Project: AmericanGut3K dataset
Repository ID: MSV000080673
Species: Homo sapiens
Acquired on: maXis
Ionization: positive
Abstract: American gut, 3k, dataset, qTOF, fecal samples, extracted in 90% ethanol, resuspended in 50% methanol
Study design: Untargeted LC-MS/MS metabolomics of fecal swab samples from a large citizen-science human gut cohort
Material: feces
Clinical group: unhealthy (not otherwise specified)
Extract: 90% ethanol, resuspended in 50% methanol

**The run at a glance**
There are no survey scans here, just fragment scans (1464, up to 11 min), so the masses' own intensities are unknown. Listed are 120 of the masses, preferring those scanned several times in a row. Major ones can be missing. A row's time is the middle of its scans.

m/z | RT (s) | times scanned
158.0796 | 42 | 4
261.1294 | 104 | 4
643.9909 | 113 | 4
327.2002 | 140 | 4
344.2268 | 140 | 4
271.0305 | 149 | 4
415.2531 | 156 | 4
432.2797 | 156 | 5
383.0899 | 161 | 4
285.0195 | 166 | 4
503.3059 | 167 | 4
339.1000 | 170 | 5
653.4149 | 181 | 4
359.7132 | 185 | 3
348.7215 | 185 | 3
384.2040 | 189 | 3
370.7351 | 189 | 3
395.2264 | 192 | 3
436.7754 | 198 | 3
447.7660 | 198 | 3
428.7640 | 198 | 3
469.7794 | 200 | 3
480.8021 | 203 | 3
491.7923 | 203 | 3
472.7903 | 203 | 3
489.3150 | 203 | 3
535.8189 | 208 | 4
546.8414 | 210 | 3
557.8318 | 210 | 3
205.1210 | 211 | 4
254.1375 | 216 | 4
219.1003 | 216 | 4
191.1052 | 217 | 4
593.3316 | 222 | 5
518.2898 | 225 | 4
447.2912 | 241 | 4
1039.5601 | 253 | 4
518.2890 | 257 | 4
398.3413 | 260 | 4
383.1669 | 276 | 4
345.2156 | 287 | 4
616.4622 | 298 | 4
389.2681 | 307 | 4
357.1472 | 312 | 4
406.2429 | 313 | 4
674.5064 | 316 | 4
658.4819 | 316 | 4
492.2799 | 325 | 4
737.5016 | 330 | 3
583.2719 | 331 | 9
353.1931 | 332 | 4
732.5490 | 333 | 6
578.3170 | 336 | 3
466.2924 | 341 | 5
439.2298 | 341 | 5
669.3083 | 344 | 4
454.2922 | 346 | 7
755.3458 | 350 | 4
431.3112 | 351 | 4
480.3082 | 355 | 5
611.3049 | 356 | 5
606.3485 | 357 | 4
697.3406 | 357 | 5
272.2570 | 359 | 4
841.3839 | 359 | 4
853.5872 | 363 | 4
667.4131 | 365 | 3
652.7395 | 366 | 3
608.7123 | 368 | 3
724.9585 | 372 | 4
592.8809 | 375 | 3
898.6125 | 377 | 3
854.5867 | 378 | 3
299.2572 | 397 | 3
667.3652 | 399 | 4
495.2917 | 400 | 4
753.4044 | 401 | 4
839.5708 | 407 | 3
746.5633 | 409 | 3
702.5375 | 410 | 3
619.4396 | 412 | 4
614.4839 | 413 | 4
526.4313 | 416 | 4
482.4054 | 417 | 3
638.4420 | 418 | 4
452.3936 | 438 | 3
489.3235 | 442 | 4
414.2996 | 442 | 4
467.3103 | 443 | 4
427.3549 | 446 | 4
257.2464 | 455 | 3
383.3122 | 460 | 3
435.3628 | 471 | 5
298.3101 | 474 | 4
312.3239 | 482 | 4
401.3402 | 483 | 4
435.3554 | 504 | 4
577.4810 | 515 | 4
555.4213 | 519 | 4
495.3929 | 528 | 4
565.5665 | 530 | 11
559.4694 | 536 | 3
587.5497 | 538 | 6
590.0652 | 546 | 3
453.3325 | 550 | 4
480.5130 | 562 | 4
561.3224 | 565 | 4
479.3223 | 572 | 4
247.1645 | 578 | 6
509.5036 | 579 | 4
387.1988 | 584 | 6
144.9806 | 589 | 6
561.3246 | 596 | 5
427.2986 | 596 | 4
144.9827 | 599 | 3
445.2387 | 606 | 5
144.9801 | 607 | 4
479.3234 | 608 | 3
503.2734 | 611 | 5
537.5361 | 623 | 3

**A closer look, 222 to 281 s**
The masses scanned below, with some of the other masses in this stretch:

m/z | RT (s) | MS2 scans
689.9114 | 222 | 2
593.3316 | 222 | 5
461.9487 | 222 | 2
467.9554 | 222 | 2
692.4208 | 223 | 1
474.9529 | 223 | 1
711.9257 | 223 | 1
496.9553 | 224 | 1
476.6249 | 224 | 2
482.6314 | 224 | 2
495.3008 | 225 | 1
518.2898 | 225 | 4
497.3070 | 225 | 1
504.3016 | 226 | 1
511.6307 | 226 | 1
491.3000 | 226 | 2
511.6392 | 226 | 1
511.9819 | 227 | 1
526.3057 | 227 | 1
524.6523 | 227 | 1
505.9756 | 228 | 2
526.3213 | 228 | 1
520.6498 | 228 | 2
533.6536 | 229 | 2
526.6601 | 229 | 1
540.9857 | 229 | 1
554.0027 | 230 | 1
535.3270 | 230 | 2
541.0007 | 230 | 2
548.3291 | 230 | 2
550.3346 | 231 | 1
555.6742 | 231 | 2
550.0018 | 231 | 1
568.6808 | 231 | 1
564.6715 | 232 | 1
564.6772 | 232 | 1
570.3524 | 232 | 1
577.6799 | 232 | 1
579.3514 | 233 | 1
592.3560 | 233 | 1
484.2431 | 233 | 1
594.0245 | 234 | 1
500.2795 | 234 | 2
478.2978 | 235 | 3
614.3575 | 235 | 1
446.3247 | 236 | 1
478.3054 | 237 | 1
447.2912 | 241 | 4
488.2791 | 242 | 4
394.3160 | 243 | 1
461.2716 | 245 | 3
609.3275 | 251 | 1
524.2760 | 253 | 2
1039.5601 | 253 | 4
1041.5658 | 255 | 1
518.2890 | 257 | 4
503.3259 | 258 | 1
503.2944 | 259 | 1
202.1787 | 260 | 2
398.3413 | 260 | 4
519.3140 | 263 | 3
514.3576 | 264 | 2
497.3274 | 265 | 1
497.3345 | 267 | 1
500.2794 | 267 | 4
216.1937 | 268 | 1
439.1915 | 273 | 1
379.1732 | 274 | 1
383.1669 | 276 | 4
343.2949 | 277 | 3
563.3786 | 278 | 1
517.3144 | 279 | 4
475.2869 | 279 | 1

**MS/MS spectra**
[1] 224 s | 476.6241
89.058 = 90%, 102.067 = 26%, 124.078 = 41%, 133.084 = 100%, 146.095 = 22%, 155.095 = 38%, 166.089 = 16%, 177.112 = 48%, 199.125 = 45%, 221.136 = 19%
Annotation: Unknown.

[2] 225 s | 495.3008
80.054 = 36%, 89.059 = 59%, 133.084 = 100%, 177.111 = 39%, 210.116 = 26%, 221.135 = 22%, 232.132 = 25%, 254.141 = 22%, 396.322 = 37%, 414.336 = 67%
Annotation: Fragments with one fitting formula: 89.059 C4H9O2+. Often a marker: 89.059 (polyethylene glycol unit); isomers are possible.

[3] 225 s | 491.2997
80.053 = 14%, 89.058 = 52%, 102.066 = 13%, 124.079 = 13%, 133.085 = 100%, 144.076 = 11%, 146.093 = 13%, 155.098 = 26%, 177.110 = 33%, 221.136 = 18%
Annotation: Tentative composition C28H43O7+. This scan alone may not settle the call.

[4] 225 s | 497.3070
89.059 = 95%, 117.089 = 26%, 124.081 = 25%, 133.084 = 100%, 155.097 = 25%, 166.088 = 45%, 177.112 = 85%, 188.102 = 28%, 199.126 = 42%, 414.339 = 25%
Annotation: Tentative composition C27H45O8+. This scan alone may not settle the call. Some main peaks are unassigned, so the spectrum may be mixed.

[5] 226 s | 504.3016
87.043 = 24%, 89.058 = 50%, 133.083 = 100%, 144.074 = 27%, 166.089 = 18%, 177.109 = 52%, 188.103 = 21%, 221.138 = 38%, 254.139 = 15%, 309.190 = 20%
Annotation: Tentative composition C21H46NO12+. This scan alone may not settle the call. Some main peaks are unassigned, so the spectrum may be mixed.

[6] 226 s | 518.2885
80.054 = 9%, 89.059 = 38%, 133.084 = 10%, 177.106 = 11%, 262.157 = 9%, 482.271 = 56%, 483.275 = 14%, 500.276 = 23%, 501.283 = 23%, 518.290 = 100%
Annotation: Neutral losses: H2O to 500.276. Fragments with one fitting formula: 89.059 C4H9O2+. Often a marker: 89.059 (polyethylene glycol unit); isomers are possible.

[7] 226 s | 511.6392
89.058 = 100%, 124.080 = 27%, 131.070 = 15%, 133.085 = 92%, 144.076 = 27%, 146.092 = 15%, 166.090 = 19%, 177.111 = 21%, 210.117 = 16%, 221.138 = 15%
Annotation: Fragments with one fitting formula: 146.092 C5H12N3O2+, 144.076 C5H10N3O2+, 131.070 C6H11O3+.

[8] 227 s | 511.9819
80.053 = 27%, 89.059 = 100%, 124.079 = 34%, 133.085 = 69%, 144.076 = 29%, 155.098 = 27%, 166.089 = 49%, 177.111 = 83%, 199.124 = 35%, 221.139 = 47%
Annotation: Fragments with one fitting formula: 144.076 C5H10N3O2+, 89.059 C4H9O2+. Often a marker: 89.059 (polyethylene glycol unit); isomers are possible.

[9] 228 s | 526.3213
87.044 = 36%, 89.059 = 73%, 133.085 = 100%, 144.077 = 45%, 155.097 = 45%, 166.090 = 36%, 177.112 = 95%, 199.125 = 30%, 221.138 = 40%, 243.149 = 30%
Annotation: Tentative composition C24H48NO11+. This scan alone may not settle the call. Confidence 0.74.
Peak formulas, by exact mass:
221.138 = C10H21O5+
133.085 = C6H13O3+
89.059 = C4H9O2+
87.044 = C4H7O2+

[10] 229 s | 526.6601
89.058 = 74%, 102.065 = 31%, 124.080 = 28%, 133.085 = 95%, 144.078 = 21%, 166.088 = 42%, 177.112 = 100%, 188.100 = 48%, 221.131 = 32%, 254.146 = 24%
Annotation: Fragments with one fitting formula: 102.065 C3H8N3O+.

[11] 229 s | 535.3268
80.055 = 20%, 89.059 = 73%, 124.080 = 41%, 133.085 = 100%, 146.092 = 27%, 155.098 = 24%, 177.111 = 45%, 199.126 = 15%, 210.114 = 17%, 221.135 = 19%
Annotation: Tentative composition C30H47O8+. This scan alone may not settle the call. Confidence 0.79.

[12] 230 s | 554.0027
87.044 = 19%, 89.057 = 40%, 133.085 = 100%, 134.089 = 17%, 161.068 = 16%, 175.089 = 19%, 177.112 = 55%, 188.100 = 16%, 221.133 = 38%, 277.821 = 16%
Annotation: Fragments with one fitting formula: 87.044 C4H7O2+.

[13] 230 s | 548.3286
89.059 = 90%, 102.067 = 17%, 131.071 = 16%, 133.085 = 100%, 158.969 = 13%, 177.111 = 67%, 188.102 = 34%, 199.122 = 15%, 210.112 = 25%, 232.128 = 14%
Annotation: Tentative composition C23H50NO13+. This scan alone may not settle the call. Confidence 0.74.
Peak formulas, by exact mass:
210.112 = C11H16NO3+
133.085 = C6H13O3+
89.059 = C4H9O2+

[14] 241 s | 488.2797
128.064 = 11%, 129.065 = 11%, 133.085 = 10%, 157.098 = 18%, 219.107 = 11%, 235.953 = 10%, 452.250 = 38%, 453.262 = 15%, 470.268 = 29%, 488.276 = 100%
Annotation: Neutral losses: H2O to 470.268. Fragments with one fitting formula: 129.065 C5H9N2O2+.

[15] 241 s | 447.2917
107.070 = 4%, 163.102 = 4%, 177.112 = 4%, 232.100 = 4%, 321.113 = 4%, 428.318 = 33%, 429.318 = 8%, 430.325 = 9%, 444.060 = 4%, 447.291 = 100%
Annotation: Tentative composition C21H44NaO8+. Another ion of the same compound would help confirm this.

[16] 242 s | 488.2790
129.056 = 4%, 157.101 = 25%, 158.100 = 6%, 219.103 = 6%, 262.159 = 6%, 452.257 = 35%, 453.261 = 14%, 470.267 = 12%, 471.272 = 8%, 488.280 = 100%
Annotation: Neutral losses: H2O to 470.267, 2 H2O to 452.257. Fragments with one fitting formula: 157.101 C12H13+.

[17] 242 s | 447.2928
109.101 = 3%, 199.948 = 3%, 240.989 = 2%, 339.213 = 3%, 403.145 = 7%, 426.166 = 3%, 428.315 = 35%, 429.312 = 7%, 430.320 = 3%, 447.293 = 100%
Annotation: Tentative composition C21H44NaO8+. Another ion of the same compound would help confirm this.

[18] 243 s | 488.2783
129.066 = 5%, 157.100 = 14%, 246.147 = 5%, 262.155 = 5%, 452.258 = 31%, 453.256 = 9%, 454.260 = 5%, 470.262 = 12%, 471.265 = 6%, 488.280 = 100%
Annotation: Neutral losses: 2 H2O to 452.258.

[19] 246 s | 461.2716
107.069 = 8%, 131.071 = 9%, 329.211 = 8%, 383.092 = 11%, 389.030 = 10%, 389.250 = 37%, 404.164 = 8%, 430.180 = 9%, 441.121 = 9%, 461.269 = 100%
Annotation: Tentative composition C21H42NaO9+. Another ion of the same compound would help confirm this.

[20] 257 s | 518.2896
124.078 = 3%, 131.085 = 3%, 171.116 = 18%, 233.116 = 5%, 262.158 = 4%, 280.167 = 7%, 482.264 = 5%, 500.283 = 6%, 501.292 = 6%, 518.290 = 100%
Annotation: Fragments with one fitting formula: 171.116 C13H15+, 131.085 C10H11+.

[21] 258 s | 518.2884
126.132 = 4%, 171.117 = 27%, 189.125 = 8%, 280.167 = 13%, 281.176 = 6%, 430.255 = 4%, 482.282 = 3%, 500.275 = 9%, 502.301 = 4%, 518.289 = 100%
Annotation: Neutral losses: H2O to 500.275. Fragments with one fitting formula: 171.117 C13H15+. Formula candidates: C30H41NNaO5+, score 0.18.

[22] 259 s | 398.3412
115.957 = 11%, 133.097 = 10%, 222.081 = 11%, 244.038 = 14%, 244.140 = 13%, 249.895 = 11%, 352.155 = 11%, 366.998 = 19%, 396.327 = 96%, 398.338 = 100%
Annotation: Tentative composition C27H44NO+.

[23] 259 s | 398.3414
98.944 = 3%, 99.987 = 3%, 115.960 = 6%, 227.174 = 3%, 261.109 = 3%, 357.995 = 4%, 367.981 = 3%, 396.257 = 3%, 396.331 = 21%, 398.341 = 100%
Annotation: Ion formula C27H44NO+; adduct and structure open. This scan alone may not settle the call.

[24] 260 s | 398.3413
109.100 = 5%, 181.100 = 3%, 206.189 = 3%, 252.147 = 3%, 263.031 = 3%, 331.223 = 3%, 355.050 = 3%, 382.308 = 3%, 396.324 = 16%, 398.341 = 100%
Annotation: Tentative composition C27H44NO+.

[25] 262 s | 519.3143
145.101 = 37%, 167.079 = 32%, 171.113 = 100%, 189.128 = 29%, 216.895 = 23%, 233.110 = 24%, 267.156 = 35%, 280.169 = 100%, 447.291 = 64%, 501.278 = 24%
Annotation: Tentative composition C24H48NaO10+. The call may need more than this one scan.

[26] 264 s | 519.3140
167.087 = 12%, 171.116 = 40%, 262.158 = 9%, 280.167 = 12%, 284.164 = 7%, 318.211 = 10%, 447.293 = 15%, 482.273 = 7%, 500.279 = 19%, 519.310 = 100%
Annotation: Fragments with one fitting formula: 171.116 C13H15+.

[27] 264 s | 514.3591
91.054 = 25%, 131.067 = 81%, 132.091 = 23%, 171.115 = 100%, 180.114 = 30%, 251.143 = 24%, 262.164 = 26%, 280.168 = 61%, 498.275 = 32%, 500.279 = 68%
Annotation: Tentative composition C24H52NO10+. This scan alone may not settle the call.

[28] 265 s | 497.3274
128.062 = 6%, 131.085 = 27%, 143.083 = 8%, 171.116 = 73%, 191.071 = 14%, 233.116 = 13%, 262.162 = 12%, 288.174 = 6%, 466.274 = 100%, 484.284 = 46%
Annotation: Fragments with one fitting formula: 171.116 C13H15+, 131.085 C10H11+.

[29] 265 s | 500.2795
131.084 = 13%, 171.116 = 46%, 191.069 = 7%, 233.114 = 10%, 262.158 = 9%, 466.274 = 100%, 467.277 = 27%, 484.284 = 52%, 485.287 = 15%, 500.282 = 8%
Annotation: Tentative composition C32H38NO4+.

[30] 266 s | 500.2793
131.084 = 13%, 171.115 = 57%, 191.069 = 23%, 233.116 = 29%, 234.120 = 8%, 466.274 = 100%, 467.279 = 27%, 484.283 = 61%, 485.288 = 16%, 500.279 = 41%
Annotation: Tentative composition C32H38NO4+.

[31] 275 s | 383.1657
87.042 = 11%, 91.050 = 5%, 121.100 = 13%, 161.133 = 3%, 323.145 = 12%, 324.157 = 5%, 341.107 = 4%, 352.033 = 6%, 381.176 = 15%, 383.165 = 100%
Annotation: Tentative composition C17H28NaO8+. This scan alone may not settle the call.

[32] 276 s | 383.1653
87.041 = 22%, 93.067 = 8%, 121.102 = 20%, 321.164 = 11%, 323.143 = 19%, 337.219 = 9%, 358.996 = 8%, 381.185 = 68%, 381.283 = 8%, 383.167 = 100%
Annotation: Tentative composition C17H28NaO8+. This scan alone may not settle the call.

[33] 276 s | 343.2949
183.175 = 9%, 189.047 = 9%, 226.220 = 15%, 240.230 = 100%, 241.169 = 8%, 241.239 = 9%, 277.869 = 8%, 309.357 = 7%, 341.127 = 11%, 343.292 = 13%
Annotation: Tentative composition C19H39N2O3+. Confidence 0.90. Likely class: Carboxylic acids and derivatives.
Peak formulas, by exact mass:
343.292 = precursor
240.230 = C15H30NO+
183.175 = C12H23O+

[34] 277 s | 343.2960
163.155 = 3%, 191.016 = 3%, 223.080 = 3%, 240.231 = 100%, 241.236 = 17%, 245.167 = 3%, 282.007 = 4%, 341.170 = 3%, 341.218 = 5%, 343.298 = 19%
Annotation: Tentative composition C19H39N2O3+. Confidence 0.90. Likely class: Carboxylic acids and derivatives. This scan alone may not settle the call.
Peak formulas, by exact mass:
343.298 = precursor
240.231 = C15H30NO+

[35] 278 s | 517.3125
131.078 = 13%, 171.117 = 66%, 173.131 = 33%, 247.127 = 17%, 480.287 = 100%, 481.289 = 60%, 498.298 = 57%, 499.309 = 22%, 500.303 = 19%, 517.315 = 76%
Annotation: Neutral losses: 2 H2O to 481.289. Fragments with one fitting formula: 171.117 C13H15+.

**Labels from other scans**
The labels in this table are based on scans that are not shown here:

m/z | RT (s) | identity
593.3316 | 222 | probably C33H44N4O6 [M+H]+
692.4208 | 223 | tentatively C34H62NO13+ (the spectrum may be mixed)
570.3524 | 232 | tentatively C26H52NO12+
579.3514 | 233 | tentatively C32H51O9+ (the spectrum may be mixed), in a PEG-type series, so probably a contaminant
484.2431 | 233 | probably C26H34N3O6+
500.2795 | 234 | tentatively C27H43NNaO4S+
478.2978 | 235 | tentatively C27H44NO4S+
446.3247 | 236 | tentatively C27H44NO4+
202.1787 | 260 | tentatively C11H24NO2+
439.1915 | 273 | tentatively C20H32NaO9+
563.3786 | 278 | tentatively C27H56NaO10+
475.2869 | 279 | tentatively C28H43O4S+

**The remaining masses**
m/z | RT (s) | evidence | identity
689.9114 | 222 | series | likely an ethoxylated polymer, one of a series 44.026 Da apart in neutral mass
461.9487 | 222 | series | likely an ethoxylated polymer, one of a series 44.026 Da apart in neutral mass
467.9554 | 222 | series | likely an ethoxylated polymer, one of a series 44.026 Da apart in neutral mass
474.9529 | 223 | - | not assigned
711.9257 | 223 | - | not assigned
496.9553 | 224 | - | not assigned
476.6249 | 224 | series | likely an ethoxylated polymer, one of a series 44.026 Da apart in neutral mass
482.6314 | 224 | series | likely an ethoxylated polymer, one of a series 44.026 Da apart in neutral mass
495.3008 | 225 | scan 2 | not assigned
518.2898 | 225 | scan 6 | not assigned
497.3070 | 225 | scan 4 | tentatively C27H45O8+ (the spectrum may be mixed), in a PEG-type series, so probably a contaminant
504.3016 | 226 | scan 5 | tentatively C21H46NO12+ (the spectrum may be mixed)
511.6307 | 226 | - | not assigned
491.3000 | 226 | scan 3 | tentatively C28H43O7+, in a PEG-type series, so probably a contaminant
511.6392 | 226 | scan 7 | not assigned
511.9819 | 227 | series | likely an ethoxylated polymer, one of a series 44.026 Da apart in neutral mass
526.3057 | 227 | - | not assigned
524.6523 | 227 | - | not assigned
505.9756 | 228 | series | likely an ethoxylated polymer, one of a series 44.026 Da apart in neutral mass
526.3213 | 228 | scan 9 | tentatively C24H48NO11+
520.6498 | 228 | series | likely an ethoxylated polymer, one of a series 44.026 Da apart in neutral mass
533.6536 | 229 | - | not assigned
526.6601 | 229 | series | likely an ethoxylated polymer, one of a series 44.026 Da apart in neutral mass
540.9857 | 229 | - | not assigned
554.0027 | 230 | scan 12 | not assigned
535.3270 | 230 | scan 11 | tentatively C30H47O8+, in a PEG-type series, so probably a contaminant
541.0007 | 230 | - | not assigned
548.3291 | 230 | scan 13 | tentatively C23H50NO13+
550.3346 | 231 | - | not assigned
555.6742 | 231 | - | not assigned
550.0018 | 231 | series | likely an ethoxylated polymer, one of a series 44.026 Da apart in neutral mass
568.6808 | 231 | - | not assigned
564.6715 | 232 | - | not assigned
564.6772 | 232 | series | likely an ethoxylated polymer, one of a series 44.026 Da apart in neutral mass
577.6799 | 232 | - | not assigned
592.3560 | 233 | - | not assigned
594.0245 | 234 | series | likely an ethoxylated polymer, one of a series 44.026 Da apart in neutral mass
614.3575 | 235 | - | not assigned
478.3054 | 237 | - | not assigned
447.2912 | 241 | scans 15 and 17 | tentatively C21H44NaO8+
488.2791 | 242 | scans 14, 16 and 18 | not assigned
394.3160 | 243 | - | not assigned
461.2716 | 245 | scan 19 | tentatively C21H42NaO9+
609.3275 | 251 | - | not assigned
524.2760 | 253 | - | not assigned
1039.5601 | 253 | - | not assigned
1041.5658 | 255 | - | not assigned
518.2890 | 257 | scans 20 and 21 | not assigned
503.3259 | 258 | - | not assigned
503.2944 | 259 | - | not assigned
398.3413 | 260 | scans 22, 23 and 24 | tentatively C27H44NO+
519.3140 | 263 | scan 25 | tentatively C24H48NaO10+
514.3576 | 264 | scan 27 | tentatively C24H52NO10+
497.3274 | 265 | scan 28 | not assigned
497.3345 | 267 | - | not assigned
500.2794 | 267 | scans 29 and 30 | tentatively C32H38NO4+
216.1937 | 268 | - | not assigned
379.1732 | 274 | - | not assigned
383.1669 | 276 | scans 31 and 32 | tentatively C17H28NaO8+
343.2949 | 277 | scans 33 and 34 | tentatively C19H39N2O3+
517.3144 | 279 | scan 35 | not assigned